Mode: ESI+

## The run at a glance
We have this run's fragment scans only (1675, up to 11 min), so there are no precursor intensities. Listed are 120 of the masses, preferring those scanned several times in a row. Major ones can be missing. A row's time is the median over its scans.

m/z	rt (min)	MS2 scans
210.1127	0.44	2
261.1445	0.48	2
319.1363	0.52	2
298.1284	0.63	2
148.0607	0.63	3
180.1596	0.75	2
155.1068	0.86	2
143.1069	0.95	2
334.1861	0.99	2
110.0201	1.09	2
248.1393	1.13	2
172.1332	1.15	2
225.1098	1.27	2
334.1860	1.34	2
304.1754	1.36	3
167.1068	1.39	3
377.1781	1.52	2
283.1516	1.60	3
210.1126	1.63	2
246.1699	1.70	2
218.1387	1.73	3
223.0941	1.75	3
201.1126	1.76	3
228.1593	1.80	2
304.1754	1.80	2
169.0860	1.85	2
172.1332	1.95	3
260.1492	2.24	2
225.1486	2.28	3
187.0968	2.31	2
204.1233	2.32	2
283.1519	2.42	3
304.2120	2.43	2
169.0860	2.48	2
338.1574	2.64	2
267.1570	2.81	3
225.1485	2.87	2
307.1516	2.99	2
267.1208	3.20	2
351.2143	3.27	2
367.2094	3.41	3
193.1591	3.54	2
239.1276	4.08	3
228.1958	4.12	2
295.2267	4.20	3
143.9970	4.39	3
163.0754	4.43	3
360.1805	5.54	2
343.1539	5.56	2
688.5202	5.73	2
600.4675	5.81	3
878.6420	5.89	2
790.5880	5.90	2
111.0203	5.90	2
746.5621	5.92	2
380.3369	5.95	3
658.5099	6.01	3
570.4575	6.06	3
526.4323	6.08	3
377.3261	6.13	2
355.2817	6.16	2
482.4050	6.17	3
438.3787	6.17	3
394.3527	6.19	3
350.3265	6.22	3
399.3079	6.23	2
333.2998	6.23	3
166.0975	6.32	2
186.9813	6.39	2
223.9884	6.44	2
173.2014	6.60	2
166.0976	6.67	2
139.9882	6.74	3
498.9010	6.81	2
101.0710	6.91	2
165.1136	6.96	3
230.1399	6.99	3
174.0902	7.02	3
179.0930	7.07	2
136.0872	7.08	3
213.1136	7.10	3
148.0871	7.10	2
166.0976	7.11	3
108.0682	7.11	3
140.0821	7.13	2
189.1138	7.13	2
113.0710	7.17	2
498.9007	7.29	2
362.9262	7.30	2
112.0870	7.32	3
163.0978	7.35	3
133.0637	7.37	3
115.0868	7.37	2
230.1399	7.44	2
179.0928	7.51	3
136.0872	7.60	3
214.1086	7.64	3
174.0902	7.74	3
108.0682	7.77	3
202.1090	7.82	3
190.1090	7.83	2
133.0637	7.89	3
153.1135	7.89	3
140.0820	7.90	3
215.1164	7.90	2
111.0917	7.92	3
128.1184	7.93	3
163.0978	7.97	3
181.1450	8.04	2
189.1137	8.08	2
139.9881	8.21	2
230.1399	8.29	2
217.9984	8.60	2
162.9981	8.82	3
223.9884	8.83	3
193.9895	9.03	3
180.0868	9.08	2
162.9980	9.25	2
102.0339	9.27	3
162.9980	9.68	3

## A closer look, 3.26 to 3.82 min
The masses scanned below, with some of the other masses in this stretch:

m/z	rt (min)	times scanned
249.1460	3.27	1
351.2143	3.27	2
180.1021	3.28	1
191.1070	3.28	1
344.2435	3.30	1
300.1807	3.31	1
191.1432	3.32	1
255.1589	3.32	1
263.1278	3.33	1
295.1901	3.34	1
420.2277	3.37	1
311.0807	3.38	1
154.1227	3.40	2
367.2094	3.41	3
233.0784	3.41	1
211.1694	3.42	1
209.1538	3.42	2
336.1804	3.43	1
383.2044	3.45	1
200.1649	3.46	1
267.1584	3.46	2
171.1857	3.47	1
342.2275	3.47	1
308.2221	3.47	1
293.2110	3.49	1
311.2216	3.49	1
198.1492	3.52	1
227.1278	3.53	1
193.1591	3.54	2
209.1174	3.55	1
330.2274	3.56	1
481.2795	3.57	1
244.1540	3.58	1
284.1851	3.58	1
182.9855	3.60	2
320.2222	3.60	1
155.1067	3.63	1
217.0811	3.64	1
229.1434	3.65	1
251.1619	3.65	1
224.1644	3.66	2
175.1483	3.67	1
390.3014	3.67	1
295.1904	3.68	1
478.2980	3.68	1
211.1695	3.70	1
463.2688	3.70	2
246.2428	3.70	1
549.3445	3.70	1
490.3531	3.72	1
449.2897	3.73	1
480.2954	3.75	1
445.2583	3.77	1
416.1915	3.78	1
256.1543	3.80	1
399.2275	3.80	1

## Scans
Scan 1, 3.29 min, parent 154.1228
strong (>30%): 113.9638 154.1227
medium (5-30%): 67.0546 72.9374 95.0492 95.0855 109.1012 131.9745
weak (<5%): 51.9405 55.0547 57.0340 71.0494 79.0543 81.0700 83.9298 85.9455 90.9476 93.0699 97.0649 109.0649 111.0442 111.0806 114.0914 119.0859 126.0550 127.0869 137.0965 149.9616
Ion formula C9H16NO+; adduct and structure open. This scan alone may not settle the call.

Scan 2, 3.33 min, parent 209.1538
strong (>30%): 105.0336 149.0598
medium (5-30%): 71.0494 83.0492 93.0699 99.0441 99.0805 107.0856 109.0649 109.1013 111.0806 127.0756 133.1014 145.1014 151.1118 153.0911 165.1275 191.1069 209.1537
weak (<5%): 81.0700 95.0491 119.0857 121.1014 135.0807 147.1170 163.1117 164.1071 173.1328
C13H21O2+; most likely C13H20O2 as [M+H]+. No structure assigned.
Peaks: 71.0494: C4H7O+; 81.0700: C6H9+; 83.0492: C5H7O+; 93.0699: C7H9+; 95.0491: C6H7O+; 99.0441: C5H7O2+; 99.0805: C6H11O+; 105.0336: C7H5O+; 107.0856: C8H11+; 109.0649: C7H9O+; 109.1013: C8H13+; 111.0806: C7H11O+; 127.0756: C7H11O2+; 133.1014: C10H13+; 145.1014: C11H13+; 151.1118: C10H15O+; 153.0911: C9H13O2+; 163.1117: C11H15O+; 165.1275: C11H17O+; 209.1537: precursor

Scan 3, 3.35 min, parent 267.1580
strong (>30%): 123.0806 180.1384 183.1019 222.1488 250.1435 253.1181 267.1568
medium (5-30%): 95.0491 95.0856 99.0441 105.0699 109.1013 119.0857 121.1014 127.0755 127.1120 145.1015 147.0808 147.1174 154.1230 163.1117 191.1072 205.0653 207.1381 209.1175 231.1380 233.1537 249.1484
Mass differences fit H2O to 249.1484, 2 H2O to 231.1380, C2H4O2 to 207.1381. By mass alone: 163.1117 C11H15O+, 147.1174 C11H15+, 145.1015 C11H13+, 127.1120 C8H15O+, 127.0755 C7H11O2+, 123.0806 C8H11O+, 121.1014 C9H13+, 119.0857 C9H11+, 109.1013 C8H13+, 105.0699 C8H9+, 99.0441 C5H7O2+, 95.0856 C7H11+, 95.0491 C6H7O+.

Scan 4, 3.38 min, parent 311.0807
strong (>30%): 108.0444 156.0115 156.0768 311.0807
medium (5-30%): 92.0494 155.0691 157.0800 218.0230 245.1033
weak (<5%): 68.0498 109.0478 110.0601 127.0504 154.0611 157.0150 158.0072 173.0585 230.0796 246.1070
Putatively Sulfadimethoxine (C12H14N4O4S, [M+H]+): COc1cc(NS(=O)(=O)c2ccc(N)cc2)nc(OC)n1 The isomer Sulfadoxine (COc1ncnc(NS(=O)(=O)c2ccc(N)cc2)c1OC) fits about as well. Belongs to Benzenoids / Benzene and substituted derivatives.
Peaks: 92.0494: C6H6N+; 108.0444: C6H6NO+; 110.0601: C6H8NO+; 127.0504: C5H7N2O2+; 154.0611: C6H8N3O2+; 156.0115: C6H6NO2S+; 156.0768: C6H10N3O2+; 218.0230: C6H8N3O4S+; 245.1033: C12H13N4O2+; 311.0807: precursor

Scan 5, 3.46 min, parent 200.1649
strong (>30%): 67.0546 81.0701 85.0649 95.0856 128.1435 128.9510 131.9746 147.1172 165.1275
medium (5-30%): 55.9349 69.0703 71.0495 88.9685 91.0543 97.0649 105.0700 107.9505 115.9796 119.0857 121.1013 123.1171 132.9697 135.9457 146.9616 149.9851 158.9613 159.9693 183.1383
Ion formula C11H22NO2+; adduct and structure open.
Peaks: 67.0546: C5H7+; 69.0703: C5H9+; 71.0495: C4H7O+; 81.0701: C6H9+; 85.0649: C5H9O+; 91.0543: C7H7+; 95.0856: C7H11+; 97.0649: C6H9O+; 105.0700: C8H9+; 119.0857: C9H11+; 121.1013: C9H13+; 123.1171: C9H15+; 147.1172: C11H15+; 165.1275: C11H17O+; 183.1383: C11H19O2+

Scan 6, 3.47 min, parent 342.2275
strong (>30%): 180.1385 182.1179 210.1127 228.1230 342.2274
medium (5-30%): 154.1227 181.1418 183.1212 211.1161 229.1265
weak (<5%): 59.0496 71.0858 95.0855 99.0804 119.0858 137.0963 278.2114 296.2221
C18H32NO5+; most likely C18H31NO5 as [M+H]+. No structure assigned. Class: Carboxylic acids and derivatives.
Peaks: 154.1227: C9H16NO+; 180.1385: C11H18NO+; 182.1179: C10H16NO2+; 210.1127: C11H16NO3+; 228.1230: C11H18NO4+; 296.2221: C17H30NO3+; 342.2274: precursor

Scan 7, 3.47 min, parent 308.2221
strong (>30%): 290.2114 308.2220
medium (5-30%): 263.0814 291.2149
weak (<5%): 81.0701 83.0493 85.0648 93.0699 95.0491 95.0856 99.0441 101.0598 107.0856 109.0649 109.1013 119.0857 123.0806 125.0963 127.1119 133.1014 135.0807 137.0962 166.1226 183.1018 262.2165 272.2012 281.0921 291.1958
Ion formula C18H30NO3+; adduct and structure open.
Peaks: 99.0441: C5H7O2+; 101.0598: C5H9O2+; 107.0856: C8H11+; 123.0806: C8H11O+; 125.0963: C8H13O+; 137.0962: C9H13O+; 290.2114: C18H28NO2+; 308.2220: precursor

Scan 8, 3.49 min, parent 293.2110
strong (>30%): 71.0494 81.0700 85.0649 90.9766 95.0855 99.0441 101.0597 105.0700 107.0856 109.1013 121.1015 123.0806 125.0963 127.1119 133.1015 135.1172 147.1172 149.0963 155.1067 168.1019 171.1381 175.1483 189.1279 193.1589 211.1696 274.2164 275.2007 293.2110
Ion formula C18H29O3+; adduct and structure open.
Peaks: 71.0494: C4H7O+; 81.0700: C6H9+; 85.0649: C5H9O+; 95.0855: C7H11+; 99.0441: C5H7O2+; 101.0597: C5H9O2+; 105.0700: C8H9+; 107.0856: C8H11+; 109.1013: C8H13+; 121.1015: C9H13+; 123.0806: C8H11O+; 125.0963: C8H13O+; 127.1119: C8H15O+; 133.1015: C10H13+; 135.1172: C10H15+; 147.1172: C11H15+; 149.0963: C10H13O+; 155.1067: C9H15O2+; 171.1381: C10H19O2+; 175.1483: C13H19+; 189.1279: C13H17O+; 193.1589: C13H21O+; 211.1696: C13H23O2+; 275.2007: C18H27O2+; 293.2110: precursor

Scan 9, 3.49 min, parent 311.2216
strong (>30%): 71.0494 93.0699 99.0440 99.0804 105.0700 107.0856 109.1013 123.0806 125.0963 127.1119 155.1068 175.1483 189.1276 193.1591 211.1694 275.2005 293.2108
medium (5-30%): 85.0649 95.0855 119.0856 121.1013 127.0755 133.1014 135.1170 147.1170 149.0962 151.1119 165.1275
Ion formula C18H31O4+; adduct and structure open.
Peaks: 71.0494: C4H7O+; 85.0649: C5H9O+; 93.0699: C7H9+; 95.0855: C7H11+; 99.0440: C5H7O2+; 99.0804: C6H11O+; 105.0700: C8H9+; 107.0856: C8H11+; 109.1013: C8H13+; 119.0856: C9H11+; 121.1013: C9H13+; 123.0806: C8H11O+; 125.0963: C8H13O+; 127.0755: C7H11O2+; 127.1119: C8H15O+; 133.1014: C10H13+; 135.1170: C10H15+; 147.1170: C11H15+; 149.0962: C10H13O+; 151.1119: C10H15O+; 155.1068: C9H15O2+; 165.1275: C11H17O+; 175.1483: C13H19+; 193.1591: C13H21O+; 211.1694: C13H23O2+; 275.2005: C18H27O2+; 293.2108: C18H29O3+

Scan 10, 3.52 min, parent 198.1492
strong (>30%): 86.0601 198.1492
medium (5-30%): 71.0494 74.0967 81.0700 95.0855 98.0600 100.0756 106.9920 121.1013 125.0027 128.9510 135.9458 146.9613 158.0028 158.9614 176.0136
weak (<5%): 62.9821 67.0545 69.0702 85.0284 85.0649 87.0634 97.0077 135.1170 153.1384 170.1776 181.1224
Ion formula C11H20NO2+; adduct and structure open.
Peaks: 67.0545: C5H7+; 69.0702: C5H9+; 71.0494: C4H7O+; 74.0967: C4H12N+; 81.0700: C6H9+; 85.0284: C4H5O2+; 85.0649: C5H9O+; 86.0601: C4H8NO+; 95.0855: C7H11+; 98.0600: C5H8NO+; 100.0756: C5H10NO+; 121.1013: C9H13+; 135.1170: C10H15+; 181.1224: C11H17O2+; 198.1492: precursor

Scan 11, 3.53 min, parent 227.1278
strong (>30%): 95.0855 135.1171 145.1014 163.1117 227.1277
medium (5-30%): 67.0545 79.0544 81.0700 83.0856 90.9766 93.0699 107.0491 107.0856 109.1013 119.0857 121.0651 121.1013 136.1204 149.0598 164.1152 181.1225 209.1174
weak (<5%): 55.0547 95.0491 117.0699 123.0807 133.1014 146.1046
Ion formula C12H19O4+; adduct and structure open.
Peaks: 55.0547: C4H7+; 67.0545: C5H7+; 79.0544: C6H7+; 81.0700: C6H9+; 83.0856: C6H11+; 93.0699: C7H9+; 95.0491: C6H7O+; 95.0855: C7H11+; 107.0491: C7H7O+; 107.0856: C8H11+; 109.1013: C8H13+; 119.0857: C9H11+; 121.0651: C8H9O+; 121.1013: C9H13+; 123.0807: C8H11O+; 133.1014: C10H13+; 135.1171: C10H15+; 145.1014: C11H13+; 149.0598: C9H9O2+; 163.1117: C11H15O+; 181.1225: C11H17O2+; 209.1174: C12H17O3+; 227.1277: precursor

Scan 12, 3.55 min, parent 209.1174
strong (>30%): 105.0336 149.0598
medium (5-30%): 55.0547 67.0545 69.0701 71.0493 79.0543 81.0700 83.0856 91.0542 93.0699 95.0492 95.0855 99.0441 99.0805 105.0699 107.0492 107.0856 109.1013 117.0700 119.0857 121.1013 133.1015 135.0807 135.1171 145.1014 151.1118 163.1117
Ion formula C12H17O3+; adduct and structure open.
Peaks: 55.0547: C4H7+; 67.0545: C5H7+; 69.0701: C5H9+; 71.0493: C4H7O+; 79.0543: C6H7+; 81.0700: C6H9+; 83.0856: C6H11+; 91.0542: C7H7+; 93.0699: C7H9+; 95.0492: C6H7O+; 95.0855: C7H11+; 99.0441: C5H7O2+; 99.0805: C6H11O+; 105.0336: C7H5O+; 105.0699: C8H9+; 107.0492: C7H7O+; 107.0856: C8H11+; 109.1013: C8H13+; 117.0700: C9H9+; 119.0857: C9H11+; 121.1013: C9H13+; 133.1015: C10H13+; 135.0807: C9H11O+; 135.1171: C10H15+; 145.1014: C11H13+; 149.0598: C9H9O2+; 151.1118: C10H15O+; 163.1117: C11H15O+

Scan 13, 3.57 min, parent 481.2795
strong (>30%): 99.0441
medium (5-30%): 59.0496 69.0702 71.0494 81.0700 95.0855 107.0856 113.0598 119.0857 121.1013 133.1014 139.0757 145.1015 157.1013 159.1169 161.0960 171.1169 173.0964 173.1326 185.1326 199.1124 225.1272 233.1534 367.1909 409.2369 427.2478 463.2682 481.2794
Tentative composition C26H41O8+.
Peaks: 59.0496: C3H7O+; 69.0702: C5H9+; 71.0494: C4H7O+; 81.0700: C6H9+; 95.0855: C7H11+; 99.0441: C5H7O2+; 107.0856: C8H11+; 113.0598: C6H9O2+; 119.0857: C9H11+; 121.1013: C9H13+; 133.1014: C10H13+; 139.0757: C8H11O2+; 145.1015: C11H13+; 157.1013: C12H13+; 159.1169: C12H15+; 161.0960: C11H13O+; 171.1169: C13H15+; 173.0964: C12H13O+; 173.1326: C13H17+; 185.1326: C14H17+; 199.1124: C14H15O+; 225.1272: C16H17O+; 233.1534: C15H21O2+; 367.1909: C23H27O4+; 409.2369: C26H33O4+; 427.2478: C26H35O5+; 463.2682: C26H39O7+; 481.2794: precursor

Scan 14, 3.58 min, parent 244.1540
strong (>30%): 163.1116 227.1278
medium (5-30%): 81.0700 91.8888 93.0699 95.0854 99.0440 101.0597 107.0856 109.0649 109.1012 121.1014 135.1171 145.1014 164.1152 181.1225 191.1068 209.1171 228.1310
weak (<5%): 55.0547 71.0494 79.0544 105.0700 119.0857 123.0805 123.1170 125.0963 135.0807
Ion formula C12H22NO4+; adduct and structure open.
Peaks: 79.0544: C6H7+; 81.0700: C6H9+; 93.0699: C7H9+; 95.0854: C7H11+; 99.0440: C5H7O2+; 101.0597: C5H9O2+; 107.0856: C8H11+; 109.0649: C7H9O+; 109.1012: C8H13+; 119.0857: C9H11+; 121.1014: C9H13+; 123.0805: C8H11O+; 123.1170: C9H15+; 125.0963: C8H13O+; 135.0807: C9H11O+; 135.1171: C10H15+; 145.1014: C11H13+; 163.1116: C11H15O+; 181.1225: C11H17O2+; 191.1068: C12H15O2+; 209.1171: C12H17O3+; 227.1278: C12H19O4+

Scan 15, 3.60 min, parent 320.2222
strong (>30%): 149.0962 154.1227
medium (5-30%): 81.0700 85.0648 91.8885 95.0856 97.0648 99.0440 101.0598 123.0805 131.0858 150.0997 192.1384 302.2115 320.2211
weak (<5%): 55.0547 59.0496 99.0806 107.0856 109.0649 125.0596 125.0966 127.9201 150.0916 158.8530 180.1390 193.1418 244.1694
Ion formula C19H30NO3+; adduct and structure open.
Peaks: 55.0547: C4H7+; 59.0496: C3H7O+; 81.0700: C6H9+; 85.0648: C5H9O+; 95.0856: C7H11+; 97.0648: C6H9O+; 99.0440: C5H7O2+; 99.0806: C6H11O+; 101.0598: C5H9O2+; 107.0856: C8H11+; 109.0649: C7H9O+; 123.0805: C8H11O+; 125.0596: C7H9O2+; 125.0966: C8H13O+; 131.0858: C10H11+; 149.0962: C10H13O+; 150.0916: C9H12NO+; 154.1227: C9H16NO+; 180.1390: C11H18NO+; 192.1384: C12H18NO+; 244.1694: C16H22NO+; 302.2115: C19H28NO2+; 320.2211: precursor

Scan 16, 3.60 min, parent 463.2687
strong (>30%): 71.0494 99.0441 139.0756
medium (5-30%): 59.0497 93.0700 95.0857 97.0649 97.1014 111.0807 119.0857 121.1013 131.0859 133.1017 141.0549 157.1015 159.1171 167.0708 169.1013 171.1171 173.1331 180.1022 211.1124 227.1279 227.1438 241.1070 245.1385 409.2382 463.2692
Ion formula C26H39O7+; adduct and structure open.
Peaks: 59.0497: C3H7O+; 71.0494: C4H7O+; 93.0700: C7H9+; 95.0857: C7H11+; 97.0649: C6H9O+; 97.1014: C7H13+; 99.0441: C5H7O2+; 111.0807: C7H11O+; 119.0857: C9H11+; 121.1013: C9H13+; 131.0859: C10H11+; 133.1017: C10H13+; 139.0756: C8H11O2+; 141.0549: C7H9O3+; 157.1015: C12H13+; 159.1171: C12H15+; 167.0708: C9H11O3+; 169.1013: C13H13+; 171.1171: C13H15+; 173.1331: C13H17+; 211.1124: C15H15O+; 227.1279: C12H19O4+; 227.1438: C16H19O+; 241.1070: C12H17O5+; 245.1385: C12H21O5+; 409.2382: C26H33O4+; 463.2692: precursor

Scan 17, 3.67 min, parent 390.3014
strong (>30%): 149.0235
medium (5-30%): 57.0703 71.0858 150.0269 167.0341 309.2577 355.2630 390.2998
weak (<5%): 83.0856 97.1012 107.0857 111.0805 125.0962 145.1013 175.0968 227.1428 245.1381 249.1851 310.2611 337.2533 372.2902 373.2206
Tentative composition C24H40NO3+. Class: Benzene and substituted derivatives.
Peaks: 57.0703: C4H9+; 71.0858: C5H11+; 125.0962: C8H13O+; 149.0235: C8H5O3+; 309.2577: C23H33+; 355.2630: C24H35O2+; 390.2998: precursor

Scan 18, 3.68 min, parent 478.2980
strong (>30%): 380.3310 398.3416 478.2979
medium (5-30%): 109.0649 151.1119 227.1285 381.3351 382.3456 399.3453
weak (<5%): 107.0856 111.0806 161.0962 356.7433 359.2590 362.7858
Tentative composition C27H44NO4S+. Class: Steroids and steroid derivatives.
Peaks: 107.0856: C8H11+; 109.0649: C7H9O+; 111.0806: C7H11O+; 151.1119: C10H15O+; 161.0962: C11H13O+; 227.1285: C12H19O4+; 380.3310: C27H42N+; 398.3416: C27H44NO+; 478.2979: precursor

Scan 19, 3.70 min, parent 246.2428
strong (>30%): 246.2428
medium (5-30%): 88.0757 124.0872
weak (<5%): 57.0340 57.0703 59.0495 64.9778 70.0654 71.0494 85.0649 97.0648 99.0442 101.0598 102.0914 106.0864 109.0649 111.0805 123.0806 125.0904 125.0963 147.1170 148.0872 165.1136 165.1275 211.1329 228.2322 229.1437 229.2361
Ion formula C14H32NO2+; adduct and structure open.

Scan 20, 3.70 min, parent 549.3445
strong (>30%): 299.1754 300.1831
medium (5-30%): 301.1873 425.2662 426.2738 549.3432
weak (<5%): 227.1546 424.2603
C32H45N4O4+; most likely C32H44N4O4 as [M+H]+. No structure assigned. Class: Tetrapyrroles and derivatives. This scan alone may not settle the call.
Peaks: 299.1754: C18H23N2O2+; 300.1831: C18H24N2O2+•; 424.2603: C25H34N3O3+; 549.3432: precursor

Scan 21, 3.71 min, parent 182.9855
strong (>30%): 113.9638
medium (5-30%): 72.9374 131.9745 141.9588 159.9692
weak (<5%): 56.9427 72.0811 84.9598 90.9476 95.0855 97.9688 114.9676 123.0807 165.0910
Reads as inorganic or metal-containing ion.

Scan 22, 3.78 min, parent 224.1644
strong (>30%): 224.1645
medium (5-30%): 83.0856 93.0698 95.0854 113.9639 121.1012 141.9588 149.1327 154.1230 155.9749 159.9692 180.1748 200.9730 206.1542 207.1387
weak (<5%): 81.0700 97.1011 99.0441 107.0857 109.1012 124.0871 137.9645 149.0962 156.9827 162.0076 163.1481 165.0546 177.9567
C13H22NO2+; most likely C13H21NO2 as [M+H]+. No structure assigned.
Peaks: 81.0700: C6H9+; 83.0856: C6H11+; 93.0698: C7H9+; 95.0854: C7H11+; 97.1011: C7H13+; 99.0441: C5H7O2+; 107.0857: C8H11+; 109.1012: C8H13+; 121.1012: C9H13+; 149.0962: C10H13O+; 149.1327: C11H17+; 154.1230: C9H16NO+; 163.1481: C12H19+; 180.1748: C12H22N+; 206.1542: C13H20NO+; 207.1387: C13H19O2+; 224.1645: precursor

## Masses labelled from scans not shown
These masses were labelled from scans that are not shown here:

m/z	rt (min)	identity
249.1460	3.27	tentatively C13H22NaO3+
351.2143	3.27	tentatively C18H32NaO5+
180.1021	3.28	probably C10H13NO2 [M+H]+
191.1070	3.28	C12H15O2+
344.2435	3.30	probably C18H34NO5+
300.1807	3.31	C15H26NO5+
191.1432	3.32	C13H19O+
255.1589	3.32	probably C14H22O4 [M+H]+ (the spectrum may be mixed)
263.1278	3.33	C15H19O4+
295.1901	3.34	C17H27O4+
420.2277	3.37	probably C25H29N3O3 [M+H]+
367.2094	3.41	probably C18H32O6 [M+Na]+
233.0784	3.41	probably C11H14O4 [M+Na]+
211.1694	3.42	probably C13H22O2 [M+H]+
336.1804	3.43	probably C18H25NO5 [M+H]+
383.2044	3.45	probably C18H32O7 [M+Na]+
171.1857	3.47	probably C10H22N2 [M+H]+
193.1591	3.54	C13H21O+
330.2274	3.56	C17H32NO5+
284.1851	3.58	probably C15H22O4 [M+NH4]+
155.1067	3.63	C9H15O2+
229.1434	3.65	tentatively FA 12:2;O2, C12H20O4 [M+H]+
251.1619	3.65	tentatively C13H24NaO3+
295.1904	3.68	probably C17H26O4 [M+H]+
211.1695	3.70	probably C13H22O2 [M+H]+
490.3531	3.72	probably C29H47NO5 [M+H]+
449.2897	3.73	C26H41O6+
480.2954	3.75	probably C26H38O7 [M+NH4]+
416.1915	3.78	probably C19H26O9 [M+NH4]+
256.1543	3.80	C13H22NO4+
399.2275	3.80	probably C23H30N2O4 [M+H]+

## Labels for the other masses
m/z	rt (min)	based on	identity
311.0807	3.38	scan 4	putatively Sulfadimethoxine or an isomer, C12H14N4O4S [M+H]+, often an added standard
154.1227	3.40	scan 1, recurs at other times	probably C9H16NO+ (perhaps background, or a peak's tail)
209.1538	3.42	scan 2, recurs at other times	probably C13H20O2 [M+H]+ (perhaps background, or a peak's tail)
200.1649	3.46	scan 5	C11H22NO2+
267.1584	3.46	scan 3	not assigned
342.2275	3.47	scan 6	probably C18H31NO5 [M+H]+
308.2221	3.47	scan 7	C18H30NO3+
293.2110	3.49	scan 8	C18H29O3+
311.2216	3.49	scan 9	C18H31O4+
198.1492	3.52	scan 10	C11H20NO2+
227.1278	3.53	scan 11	C12H19O4+
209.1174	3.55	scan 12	C12H17O3+
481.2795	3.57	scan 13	tentatively C26H41O8+
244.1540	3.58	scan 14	C12H22NO4+
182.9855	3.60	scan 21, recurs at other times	probably an inorganic or metal-containing ion (perhaps background, or a peak's tail)
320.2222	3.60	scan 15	C19H30NO3+
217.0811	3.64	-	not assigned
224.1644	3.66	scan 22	probably C13H21NO2 [M+H]+
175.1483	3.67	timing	probably [M+H-2H2O]+ of the molecule that gives 211.1695 (C13H22O2)
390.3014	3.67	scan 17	tentatively C24H40NO3+
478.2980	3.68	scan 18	tentatively C27H44NO4S+
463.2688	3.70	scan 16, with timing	probably [M+H]+ of the molecule that gives 480.2954 (C26H38O7)
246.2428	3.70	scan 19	probably C14H32NO2+
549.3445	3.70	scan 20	probably C32H44N4O4 [M+H]+
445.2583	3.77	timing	probably [M+H-H2O]+ of the molecule that gives 480.2954 (C26H38O7)

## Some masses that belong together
- At 3.70 min, 2 masses probably come from one molecule, C13H22O2: 211.1695 [M+H]+ and 175.1483 [M+H-2H2O]+.
- At 3.75 min, 3 masses probably come from one molecule, C26H38O7: 480.2954 [M+NH4]+, 463.2688 [M+H]+ and 445.2583 [M+H-H2O]+.